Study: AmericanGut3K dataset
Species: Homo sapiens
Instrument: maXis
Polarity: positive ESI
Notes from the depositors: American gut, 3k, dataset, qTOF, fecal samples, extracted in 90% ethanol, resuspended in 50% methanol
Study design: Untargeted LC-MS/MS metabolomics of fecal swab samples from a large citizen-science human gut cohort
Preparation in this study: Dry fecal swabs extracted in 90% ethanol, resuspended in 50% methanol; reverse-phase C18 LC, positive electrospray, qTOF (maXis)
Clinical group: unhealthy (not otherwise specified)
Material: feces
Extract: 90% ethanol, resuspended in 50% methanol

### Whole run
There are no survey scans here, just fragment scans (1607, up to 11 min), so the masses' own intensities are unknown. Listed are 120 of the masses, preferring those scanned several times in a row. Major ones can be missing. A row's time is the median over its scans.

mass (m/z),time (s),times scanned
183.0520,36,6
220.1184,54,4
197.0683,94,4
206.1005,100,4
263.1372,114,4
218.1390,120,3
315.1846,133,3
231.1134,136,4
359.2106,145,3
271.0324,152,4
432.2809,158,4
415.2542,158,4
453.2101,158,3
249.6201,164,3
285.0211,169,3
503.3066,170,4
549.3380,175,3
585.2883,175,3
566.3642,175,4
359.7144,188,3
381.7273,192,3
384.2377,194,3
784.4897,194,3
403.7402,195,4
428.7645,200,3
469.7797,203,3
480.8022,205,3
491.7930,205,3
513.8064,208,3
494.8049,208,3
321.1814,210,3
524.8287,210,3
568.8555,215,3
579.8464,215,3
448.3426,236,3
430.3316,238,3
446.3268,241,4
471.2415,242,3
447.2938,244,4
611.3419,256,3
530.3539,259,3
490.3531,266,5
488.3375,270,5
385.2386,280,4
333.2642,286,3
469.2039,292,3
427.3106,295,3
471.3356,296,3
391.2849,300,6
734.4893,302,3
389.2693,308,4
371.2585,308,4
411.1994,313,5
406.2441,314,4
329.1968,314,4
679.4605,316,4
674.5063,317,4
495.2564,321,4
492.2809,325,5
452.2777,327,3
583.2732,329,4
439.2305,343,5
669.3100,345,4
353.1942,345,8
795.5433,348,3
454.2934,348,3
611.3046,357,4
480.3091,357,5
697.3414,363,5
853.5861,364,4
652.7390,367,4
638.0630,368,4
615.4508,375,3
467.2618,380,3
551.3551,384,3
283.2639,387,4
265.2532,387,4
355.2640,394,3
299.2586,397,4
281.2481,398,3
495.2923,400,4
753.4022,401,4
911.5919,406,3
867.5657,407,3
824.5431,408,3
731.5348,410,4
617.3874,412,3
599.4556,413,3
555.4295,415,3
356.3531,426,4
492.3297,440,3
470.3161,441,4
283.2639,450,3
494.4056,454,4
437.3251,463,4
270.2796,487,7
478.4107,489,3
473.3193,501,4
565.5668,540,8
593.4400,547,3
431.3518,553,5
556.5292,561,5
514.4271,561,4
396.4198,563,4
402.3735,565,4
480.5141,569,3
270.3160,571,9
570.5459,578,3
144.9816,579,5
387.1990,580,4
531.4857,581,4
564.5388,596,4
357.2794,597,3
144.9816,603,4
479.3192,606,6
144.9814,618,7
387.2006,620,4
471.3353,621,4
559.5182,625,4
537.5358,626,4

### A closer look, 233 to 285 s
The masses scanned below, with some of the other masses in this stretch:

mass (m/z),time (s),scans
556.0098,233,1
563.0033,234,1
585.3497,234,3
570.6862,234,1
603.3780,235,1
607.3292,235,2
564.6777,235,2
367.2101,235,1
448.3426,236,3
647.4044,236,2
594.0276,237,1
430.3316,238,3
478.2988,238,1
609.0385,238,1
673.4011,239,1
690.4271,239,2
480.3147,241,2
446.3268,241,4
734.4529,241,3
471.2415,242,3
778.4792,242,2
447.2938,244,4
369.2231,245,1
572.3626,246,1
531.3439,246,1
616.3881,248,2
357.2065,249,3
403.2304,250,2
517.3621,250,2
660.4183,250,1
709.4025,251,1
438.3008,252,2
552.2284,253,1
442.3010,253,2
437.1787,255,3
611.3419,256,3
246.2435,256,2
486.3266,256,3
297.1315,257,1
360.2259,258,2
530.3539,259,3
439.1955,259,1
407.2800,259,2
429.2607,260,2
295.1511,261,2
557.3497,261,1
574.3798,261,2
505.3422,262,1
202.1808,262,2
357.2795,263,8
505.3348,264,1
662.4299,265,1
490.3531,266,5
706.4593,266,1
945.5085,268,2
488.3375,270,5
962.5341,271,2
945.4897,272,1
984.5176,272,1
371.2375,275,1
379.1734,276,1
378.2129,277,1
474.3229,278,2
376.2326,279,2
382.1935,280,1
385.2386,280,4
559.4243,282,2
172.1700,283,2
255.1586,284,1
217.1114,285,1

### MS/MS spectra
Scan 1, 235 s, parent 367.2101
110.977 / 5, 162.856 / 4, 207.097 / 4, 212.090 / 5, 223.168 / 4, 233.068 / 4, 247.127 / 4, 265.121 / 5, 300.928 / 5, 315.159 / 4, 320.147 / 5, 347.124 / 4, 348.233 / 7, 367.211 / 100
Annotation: Best ion formula, uncertain: C18H32NaO6+. Another ion of the same compound would help confirm this.

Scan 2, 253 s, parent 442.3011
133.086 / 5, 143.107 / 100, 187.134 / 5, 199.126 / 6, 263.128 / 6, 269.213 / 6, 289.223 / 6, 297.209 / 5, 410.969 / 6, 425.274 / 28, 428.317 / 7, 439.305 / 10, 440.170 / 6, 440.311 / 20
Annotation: Tentatively CCCCCC(=O)OCCOCCOCCOCCOCCOCCOCCO (C20H40O9, [M+NH4]+). This scan alone may not settle the call. (p = 0.68).
Structure candidates for C20H40O9 [M+NH4]+, most likely first:
CCCCCC(=O)OCCOCCOCCOCCOCCOCCOCCO: 0.68
not listed: 0.32
Assigned peaks:
m/z 425.274 C20H41O9+ loss of NH3
m/z 143.107 C8H15O2+
m/z 133.086 C6H13O3+

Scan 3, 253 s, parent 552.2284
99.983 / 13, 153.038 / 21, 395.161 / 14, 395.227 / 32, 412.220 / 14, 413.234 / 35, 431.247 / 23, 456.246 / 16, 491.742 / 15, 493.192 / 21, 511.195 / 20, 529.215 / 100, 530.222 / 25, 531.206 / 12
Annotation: Best ion formula, uncertain: C23H38NO14+. Some main peaks are unassigned, so the spectrum may be mixed.

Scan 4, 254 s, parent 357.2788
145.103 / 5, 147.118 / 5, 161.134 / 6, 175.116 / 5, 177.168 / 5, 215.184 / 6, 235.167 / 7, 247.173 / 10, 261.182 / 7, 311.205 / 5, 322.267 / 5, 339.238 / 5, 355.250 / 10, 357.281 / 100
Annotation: Not annotated.

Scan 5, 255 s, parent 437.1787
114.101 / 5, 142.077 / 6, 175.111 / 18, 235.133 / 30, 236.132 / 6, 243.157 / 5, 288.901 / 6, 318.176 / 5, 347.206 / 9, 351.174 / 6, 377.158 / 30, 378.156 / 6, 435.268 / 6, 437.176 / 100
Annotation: Composition C20H30NaO9+; not identified further. This scan alone may not settle the call.

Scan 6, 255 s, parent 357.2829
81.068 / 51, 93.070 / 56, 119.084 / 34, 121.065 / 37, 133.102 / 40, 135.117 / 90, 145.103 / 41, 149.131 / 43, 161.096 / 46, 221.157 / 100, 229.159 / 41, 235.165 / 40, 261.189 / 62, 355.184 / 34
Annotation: Small ions: 135.117 C10H15+, 121.065 C8H9O+, 93.070 C7H9+.

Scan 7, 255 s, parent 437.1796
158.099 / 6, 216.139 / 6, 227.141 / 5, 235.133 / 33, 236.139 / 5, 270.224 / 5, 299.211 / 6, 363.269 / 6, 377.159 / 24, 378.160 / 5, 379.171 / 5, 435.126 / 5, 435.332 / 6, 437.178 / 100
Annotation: Composition C20H30NaO9+; not identified further. This scan alone may not settle the call.

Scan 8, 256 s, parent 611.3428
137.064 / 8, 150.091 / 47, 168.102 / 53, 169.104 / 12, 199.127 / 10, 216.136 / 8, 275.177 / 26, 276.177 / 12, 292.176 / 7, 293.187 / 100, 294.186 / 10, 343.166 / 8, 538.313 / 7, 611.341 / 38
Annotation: Likely formula C33H46N4O7 ([M+H]+, ion C33H47N4O7+). This scan alone may not settle the call. (p = 0.76).
Assigned peaks:
m/z 611.341 C33H47N4O7+ precursor
m/z 538.313 C32H44NO6+ loss of CH3N3O
m/z 294.186 C20H24NO+
m/z 293.187 C19H23N3+•
m/z 292.176 C13H26NO6+
m/z 275.177 C21H23+
m/z 168.102 C9H14NO2+
m/z 150.091 C9H12NO+

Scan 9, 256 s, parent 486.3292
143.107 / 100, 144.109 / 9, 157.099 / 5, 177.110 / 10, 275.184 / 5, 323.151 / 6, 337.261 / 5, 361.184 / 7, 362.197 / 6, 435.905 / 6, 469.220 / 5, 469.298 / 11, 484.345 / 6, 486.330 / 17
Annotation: Best ion formula, uncertain: C22H48NO10+. Another ion of the same compound would help confirm this. (p = 0.71).
Assigned peaks:
m/z 486.330 C22H48NO10+ precursor
m/z 469.298 C22H45O10+ loss of NH3
m/z 143.107 C8H15O2+

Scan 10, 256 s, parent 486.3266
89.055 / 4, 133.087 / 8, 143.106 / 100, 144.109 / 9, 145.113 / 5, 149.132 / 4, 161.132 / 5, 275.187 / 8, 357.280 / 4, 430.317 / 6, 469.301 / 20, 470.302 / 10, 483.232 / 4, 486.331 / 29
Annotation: Best ion formula, uncertain: C22H48NO10+. Another ion of the same compound would help confirm this. (p = 0.88).
Assigned peaks:
m/z 486.331 C22H48NO10+ precursor
m/z 469.301 C22H45O10+ loss of NH3
m/z 161.132 C12H17+
m/z 143.106 C8H15O2+

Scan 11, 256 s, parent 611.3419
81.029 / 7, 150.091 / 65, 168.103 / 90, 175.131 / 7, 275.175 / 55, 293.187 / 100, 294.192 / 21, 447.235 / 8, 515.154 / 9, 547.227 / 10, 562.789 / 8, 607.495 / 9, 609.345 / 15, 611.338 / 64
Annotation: Likely formula C33H46N4O7 ([M+H]+, ion C33H47N4O7+). This scan alone may not settle the call. (p = 0.73).
Assigned peaks:
m/z 611.338 C33H47N4O7+ precursor
m/z 447.235 C25H35O7+
m/z 293.187 C16H25N2O3+
m/z 275.175 C16H23N2O2+
m/z 150.091 C9H12NO+

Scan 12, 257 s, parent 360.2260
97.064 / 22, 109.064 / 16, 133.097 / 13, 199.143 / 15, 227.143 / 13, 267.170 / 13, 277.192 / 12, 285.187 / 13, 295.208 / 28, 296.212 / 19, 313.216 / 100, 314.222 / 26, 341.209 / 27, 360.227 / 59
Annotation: Unknown.

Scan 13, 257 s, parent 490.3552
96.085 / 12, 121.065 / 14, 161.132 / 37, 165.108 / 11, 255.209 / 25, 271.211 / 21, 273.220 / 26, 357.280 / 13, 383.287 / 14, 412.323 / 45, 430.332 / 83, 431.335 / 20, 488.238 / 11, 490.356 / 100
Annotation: Losses from the precursor: C2H4O2 to 430.332. Small ions: 161.132 C12H17+, 121.065 C8H9O+.

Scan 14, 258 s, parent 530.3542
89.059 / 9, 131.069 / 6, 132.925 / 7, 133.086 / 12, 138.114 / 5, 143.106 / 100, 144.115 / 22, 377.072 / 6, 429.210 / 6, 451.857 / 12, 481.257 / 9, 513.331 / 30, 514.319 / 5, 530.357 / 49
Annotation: Tentatively CCCCCC(=O)OCCOCCOCCOCCOCCOCCOCCOCCOCCO (C24H48O11, [M+NH4]+). This scan alone may not settle the call. (p = 0.64).
Structure candidates for C24H48O11 [M+NH4]+, most likely first:
CCCCCC(=O)OCCOCCOCCOCCOCCOCCOCCOCCOCCO: 0.64
not listed: 0.36
Assigned peaks:
m/z 530.357 C24H52NO11+ precursor
m/z 514.319 C23H48NO11+ loss of CH4
m/z 143.106 C8H15O2+
m/z 133.086 C6H13O3+
m/z 89.059 C4H9O2+

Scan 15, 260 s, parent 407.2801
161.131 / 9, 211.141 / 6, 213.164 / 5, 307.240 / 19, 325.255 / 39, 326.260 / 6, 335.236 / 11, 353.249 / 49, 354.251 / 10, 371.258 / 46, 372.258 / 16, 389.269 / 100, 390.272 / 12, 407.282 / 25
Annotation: Likely formula C24H38O5 ([M+H]+, ion C24H39O5+). This scan alone may not settle the call. (p = 0.71).
Assigned peaks:
m/z 407.282 C24H39O5+ precursor
m/z 389.269 C24H37O4+ loss of H2O
m/z 371.258 C24H35O3+ loss of 2 H2O
m/z 335.236 C24H31O+
m/z 307.240 C23H31+
m/z 213.164 C16H21+

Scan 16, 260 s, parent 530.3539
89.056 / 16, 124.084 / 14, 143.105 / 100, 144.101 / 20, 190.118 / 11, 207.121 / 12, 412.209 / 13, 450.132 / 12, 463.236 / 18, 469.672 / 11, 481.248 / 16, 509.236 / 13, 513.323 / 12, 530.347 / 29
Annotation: Composition C24H52NO11+; not identified further. This scan alone may not settle the call. Some main peaks are unassigned, so the spectrum may be mixed.

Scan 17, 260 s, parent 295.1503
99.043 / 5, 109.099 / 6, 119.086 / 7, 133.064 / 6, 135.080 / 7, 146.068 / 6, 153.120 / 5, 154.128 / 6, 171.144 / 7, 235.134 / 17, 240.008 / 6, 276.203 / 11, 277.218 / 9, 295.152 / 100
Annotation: Best ion formula, uncertain: C14H24NaO5+. This scan alone may not settle the call.

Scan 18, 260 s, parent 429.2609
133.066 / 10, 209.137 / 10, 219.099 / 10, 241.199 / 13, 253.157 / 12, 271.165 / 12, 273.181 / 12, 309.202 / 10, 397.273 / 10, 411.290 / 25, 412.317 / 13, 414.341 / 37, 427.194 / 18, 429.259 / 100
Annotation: Appears at about the same time as scan 15, and together they fit one molecule, C24H38O5, as [M+H]+ there and [M+Na]+ here. So this ion is probably C24H38NaO5+.

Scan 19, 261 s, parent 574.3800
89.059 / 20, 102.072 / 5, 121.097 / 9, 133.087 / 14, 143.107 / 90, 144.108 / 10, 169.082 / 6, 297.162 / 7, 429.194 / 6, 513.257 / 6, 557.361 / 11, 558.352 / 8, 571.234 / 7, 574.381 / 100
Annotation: Best ion formula, uncertain: C26H56NO12+. (p = 0.59).
Assigned peaks:
m/z 574.381 C26H56NO12+ precursor
m/z 297.162 C23H21+
m/z 143.107 C8H15O2+
m/z 89.059 C4H9O2+

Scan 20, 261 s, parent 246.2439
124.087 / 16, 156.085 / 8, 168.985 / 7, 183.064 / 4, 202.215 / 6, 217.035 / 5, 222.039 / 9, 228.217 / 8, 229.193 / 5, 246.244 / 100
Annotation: Composition C14H32NO2+; not identified further. This scan alone may not settle the call.

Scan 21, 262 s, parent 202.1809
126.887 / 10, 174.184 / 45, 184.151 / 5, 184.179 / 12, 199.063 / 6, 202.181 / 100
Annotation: Likely formula C11H23NO2 ([M+H]+, ion C11H24NO2+). (p = 0.71).
Assigned peaks:
m/z 202.181 C11H24NO2+ precursor
m/z 174.184 C10H24NO+ loss of CO

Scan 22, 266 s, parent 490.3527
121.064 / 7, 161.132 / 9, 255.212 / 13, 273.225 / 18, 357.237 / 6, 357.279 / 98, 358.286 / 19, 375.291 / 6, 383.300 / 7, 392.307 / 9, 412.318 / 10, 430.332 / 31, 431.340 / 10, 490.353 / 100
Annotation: [M+H]+ of C29H47NO5; a weak lead is CC(CCC(=O)O)C1CCC2C3C(O)CC4CC(N5CCCC5C(=O)O)CCC4(C)C3CCC12C or something close to it. (p = 0.55). Class: Steroids and steroid derivatives.
Structure candidates for C29H47NO5 [M+H]+, most likely first:
CC(CCC(=O)O)C1CCC2C3C(O)CC4CC(N5CCCC5C(=O)O)CCC4(C)C3CCC12C: 0.35
not listed: 0.65
Assigned peaks:
m/z 490.353 C29H48NO5+ precursor
m/z 431.340 C27H45NO3+•
m/z 430.332 C27H44NO3+ loss of C2H4O2
m/z 412.318 C27H42NO2+ loss of C2H6O3
m/z 358.286 C24H38O2+•
m/z 357.279 C24H37O2+
m/z 161.132 C12H17+
m/z 121.064 C8H9O+

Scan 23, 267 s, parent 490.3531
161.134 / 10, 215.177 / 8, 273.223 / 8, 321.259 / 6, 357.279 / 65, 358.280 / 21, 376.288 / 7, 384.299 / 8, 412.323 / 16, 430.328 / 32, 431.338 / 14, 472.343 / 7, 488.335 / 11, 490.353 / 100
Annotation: [M+H]+ of C29H47NO5; a weak lead is CC(CCC(=O)O)C1CCC2C3C(O)CC4CC(N5CCCC5C(=O)O)CCC4(C)C3CCC12C or something close to it. (p = 0.55). Class: Steroids and steroid derivatives.
Structure candidates for C29H47NO5 [M+H]+, most likely first:
CC(CCC(=O)O)C1CCC2C3C(O)CC4CC(N5CCCC5C(=O)O)CCC4(C)C3CCC12C: 0.29
CC(CCC(=O)O)C1CCC2C3CCC4CC(N5CC(O)CC5C(=O)O)CCC4(C)C3CCC12C: 0.04
not listed: 0.67
Assigned peaks:
m/z 490.353 C29H48NO5+ precursor
m/z 472.343 C29H46NO4+ loss of H2O
m/z 431.338 C27H45NO3+•
m/z 430.328 C27H44NO3+ loss of C2H4O2
m/z 412.323 C27H42NO2+ loss of C2H6O3
m/z 357.279 C24H37O2+

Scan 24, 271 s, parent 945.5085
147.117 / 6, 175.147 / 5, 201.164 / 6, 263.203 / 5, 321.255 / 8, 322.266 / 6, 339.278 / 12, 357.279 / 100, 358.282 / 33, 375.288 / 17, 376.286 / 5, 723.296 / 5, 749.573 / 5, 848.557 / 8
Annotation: Best ion formula, uncertain: C48H81O14S2+. (p = 0.85).
Assigned peaks:
m/z 749.573 C45H81O6S+
m/z 375.288 C24H39O3+
m/z 263.203 C14H31O2S+
m/z 201.164 C15H21+
m/z 175.147 C13H19+
m/z 147.117 C11H15+

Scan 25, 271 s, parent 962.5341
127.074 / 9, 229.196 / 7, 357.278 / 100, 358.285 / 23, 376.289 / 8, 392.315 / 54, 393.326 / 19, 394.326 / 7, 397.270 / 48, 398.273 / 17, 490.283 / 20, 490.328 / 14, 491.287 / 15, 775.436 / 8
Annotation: Best ion formula, uncertain: C48H84NO14S2+. Another ion of the same compound would help confirm this. (p = 0.85).
Assigned peaks:
m/z 392.315 C24H42NO3+
m/z 376.289 C20H42NO3S+
m/z 358.285 C24H38O2+•
m/z 357.278 C24H37O2+
m/z 229.196 C17H25+

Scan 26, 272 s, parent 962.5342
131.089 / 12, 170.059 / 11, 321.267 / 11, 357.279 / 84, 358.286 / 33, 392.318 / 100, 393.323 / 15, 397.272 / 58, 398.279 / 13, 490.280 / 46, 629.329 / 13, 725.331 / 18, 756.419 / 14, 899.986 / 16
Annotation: Best ion formula, uncertain: C48H84NO14S2+. Another ion of the same compound would help confirm this. (p = 0.72).
Assigned peaks:
m/z 398.279 C26H38O3+•
m/z 397.272 C26H37O3+
m/z 392.318 C21H46NO3S+
m/z 321.267 C20H35NO2+•
m/z 170.059 C11H8NO+
m/z 131.089 C7H15S+

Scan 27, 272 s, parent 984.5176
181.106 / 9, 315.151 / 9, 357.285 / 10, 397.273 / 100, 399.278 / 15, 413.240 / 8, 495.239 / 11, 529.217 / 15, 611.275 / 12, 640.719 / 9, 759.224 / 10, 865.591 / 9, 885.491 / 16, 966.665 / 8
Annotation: Best ion formula, uncertain: C48H83NNaO14S2+. Another ion of the same compound would help confirm this. (p = 0.65).
Assigned peaks:
m/z 181.106 C7H17O5+

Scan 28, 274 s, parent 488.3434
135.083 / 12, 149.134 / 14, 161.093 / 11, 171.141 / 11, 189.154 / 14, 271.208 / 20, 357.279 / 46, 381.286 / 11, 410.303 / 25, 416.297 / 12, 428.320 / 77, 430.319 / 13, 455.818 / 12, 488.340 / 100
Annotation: Losses from the precursor: C2H4O2 to 428.320.

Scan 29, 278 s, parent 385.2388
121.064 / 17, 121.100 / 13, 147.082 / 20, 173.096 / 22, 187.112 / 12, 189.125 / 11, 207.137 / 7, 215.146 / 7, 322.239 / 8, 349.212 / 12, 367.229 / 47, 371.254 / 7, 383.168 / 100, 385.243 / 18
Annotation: Best ion formula, uncertain: C24H33O4+.

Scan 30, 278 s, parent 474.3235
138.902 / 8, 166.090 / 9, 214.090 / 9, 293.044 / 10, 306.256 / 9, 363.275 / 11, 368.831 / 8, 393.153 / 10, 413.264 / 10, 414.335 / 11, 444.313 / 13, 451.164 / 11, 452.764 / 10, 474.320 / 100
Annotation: Best ion formula, uncertain: C28H44NO5+. This scan alone may not settle the call.

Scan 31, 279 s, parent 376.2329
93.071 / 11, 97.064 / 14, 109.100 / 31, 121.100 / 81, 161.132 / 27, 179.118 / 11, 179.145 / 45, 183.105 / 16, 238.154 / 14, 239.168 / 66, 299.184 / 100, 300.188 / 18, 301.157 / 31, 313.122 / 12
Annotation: Likely formula C18H30O7 ([M+NH4]+, ion C18H34NO7+). This scan alone may not settle the call. (p = 0.89).
Assigned peaks:
m/z 299.184 C16H27O5+ loss of C2H7NO2
m/z 161.132 C12H17+
m/z 121.100 C9H13+
m/z 109.100 C8H13+
m/z 97.064 C6H9O+

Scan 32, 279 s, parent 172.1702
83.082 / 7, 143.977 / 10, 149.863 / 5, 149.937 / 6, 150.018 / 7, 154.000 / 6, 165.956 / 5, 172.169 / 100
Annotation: Best ion formula, uncertain: C10H22NO+. This scan alone may not settle the call.

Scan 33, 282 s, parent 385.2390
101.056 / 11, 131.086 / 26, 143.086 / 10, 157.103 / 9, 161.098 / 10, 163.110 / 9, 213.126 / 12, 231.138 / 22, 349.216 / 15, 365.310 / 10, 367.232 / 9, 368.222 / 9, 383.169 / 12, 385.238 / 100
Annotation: Tentatively Resibufogenin, CC12CCC(O)CC1CCC1C2CCC2(C)C(c3ccc(=O)oc3)CC3OC312 (C24H32O4, [M+H]+).

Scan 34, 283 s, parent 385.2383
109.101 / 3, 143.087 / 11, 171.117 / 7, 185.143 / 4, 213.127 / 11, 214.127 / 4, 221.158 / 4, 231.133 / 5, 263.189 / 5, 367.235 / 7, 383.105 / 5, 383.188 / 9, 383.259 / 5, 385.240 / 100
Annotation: Small ions: 171.117 C13H15+, 109.101 C8H13+.

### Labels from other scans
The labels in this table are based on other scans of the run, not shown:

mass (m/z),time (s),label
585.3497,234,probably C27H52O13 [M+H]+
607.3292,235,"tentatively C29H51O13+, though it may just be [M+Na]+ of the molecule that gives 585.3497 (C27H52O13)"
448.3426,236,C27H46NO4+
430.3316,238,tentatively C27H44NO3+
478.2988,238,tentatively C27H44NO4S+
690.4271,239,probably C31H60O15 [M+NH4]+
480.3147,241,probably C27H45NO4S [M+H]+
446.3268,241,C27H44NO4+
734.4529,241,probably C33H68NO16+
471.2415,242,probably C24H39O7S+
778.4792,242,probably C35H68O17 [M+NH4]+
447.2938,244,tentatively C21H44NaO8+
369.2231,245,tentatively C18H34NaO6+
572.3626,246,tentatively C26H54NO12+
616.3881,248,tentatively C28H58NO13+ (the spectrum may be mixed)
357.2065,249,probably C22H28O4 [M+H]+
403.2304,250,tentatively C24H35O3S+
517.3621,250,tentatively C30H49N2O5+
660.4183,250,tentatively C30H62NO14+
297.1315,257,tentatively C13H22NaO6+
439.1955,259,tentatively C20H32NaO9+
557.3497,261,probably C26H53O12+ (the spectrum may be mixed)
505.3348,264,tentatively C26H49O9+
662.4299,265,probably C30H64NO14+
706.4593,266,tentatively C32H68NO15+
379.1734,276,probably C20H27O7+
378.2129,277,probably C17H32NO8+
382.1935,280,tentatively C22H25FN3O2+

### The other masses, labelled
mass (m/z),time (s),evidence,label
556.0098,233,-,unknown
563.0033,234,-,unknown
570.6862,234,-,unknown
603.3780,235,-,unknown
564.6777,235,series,"likely a PEG-type polymer or detergent, one of a series 44.026 Da apart in neutral mass"
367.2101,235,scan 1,tentatively C18H32NaO6+
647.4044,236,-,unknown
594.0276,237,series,"likely a PEG-type polymer or detergent, one of a series 44.026 Da apart in neutral mass"
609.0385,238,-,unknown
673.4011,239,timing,probably [M+H]+ of the molecule that gives 690.4271 (C31H60O15)
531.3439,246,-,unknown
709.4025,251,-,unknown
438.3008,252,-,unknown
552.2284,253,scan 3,tentatively C23H38NO14+ (the spectrum may be mixed)
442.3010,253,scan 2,"tentatively CCCCCC(=O)OCCOCCOCCOCCOCCOCCOCCO, C20H40O9 [M+NH4]+, usually a lab contaminant"
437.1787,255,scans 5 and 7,probably C20H30NaO9+
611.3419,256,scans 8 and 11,probably C33H46N4O7 [M+H]+
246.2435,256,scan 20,probably C14H32NO2+
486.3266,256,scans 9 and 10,tentatively C22H48NO10+
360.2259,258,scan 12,unknown
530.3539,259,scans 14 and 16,"tentatively CCCCCC(=O)OCCOCCOCCOCCOCCOCCOCCOCCOCCO, C24H48O11 [M+NH4]+, usually a lab contaminant"
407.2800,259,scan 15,probably C24H38O5 [M+H]+
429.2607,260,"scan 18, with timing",probably [M+Na]+ of the molecule that gives 407.2800 (C24H38O5)
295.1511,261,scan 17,tentatively C14H24NaO5+
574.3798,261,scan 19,tentatively C26H56NO12+
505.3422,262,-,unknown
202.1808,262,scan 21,probably C11H23NO2 [M+H]+
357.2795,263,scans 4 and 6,unknown
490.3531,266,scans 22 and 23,"tentatively CC(CCC(=O)O)C1CCC2C3C(O)CC4CC(N5CCCC5C(=O)O)CCC4(C)C3CCC12C or an isomer, C29H47NO5 [M+H]+"
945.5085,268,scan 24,tentatively C48H81O14S2+
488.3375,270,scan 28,unknown
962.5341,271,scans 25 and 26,tentatively C48H84NO14S2+
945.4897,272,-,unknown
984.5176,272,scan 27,tentatively C48H83NNaO14S2+
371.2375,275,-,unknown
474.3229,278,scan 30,tentatively C28H44NO5+
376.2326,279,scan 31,probably C18H30O7 [M+NH4]+
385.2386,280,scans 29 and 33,"tentatively Resibufogenin, C24H32O4 [M+H]+"
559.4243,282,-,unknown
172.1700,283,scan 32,tentatively C10H22NO+
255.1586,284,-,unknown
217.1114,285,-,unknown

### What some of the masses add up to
- At 239 s, 2 masses probably come from one molecule, C31H60O15: 690.4271 [M+NH4]+ and 673.4011 [M+H]+.
- At 259 s, 2 masses probably come from one molecule, C24H38O5: 407.2800 [M+H]+ and 429.2607 [M+Na]+.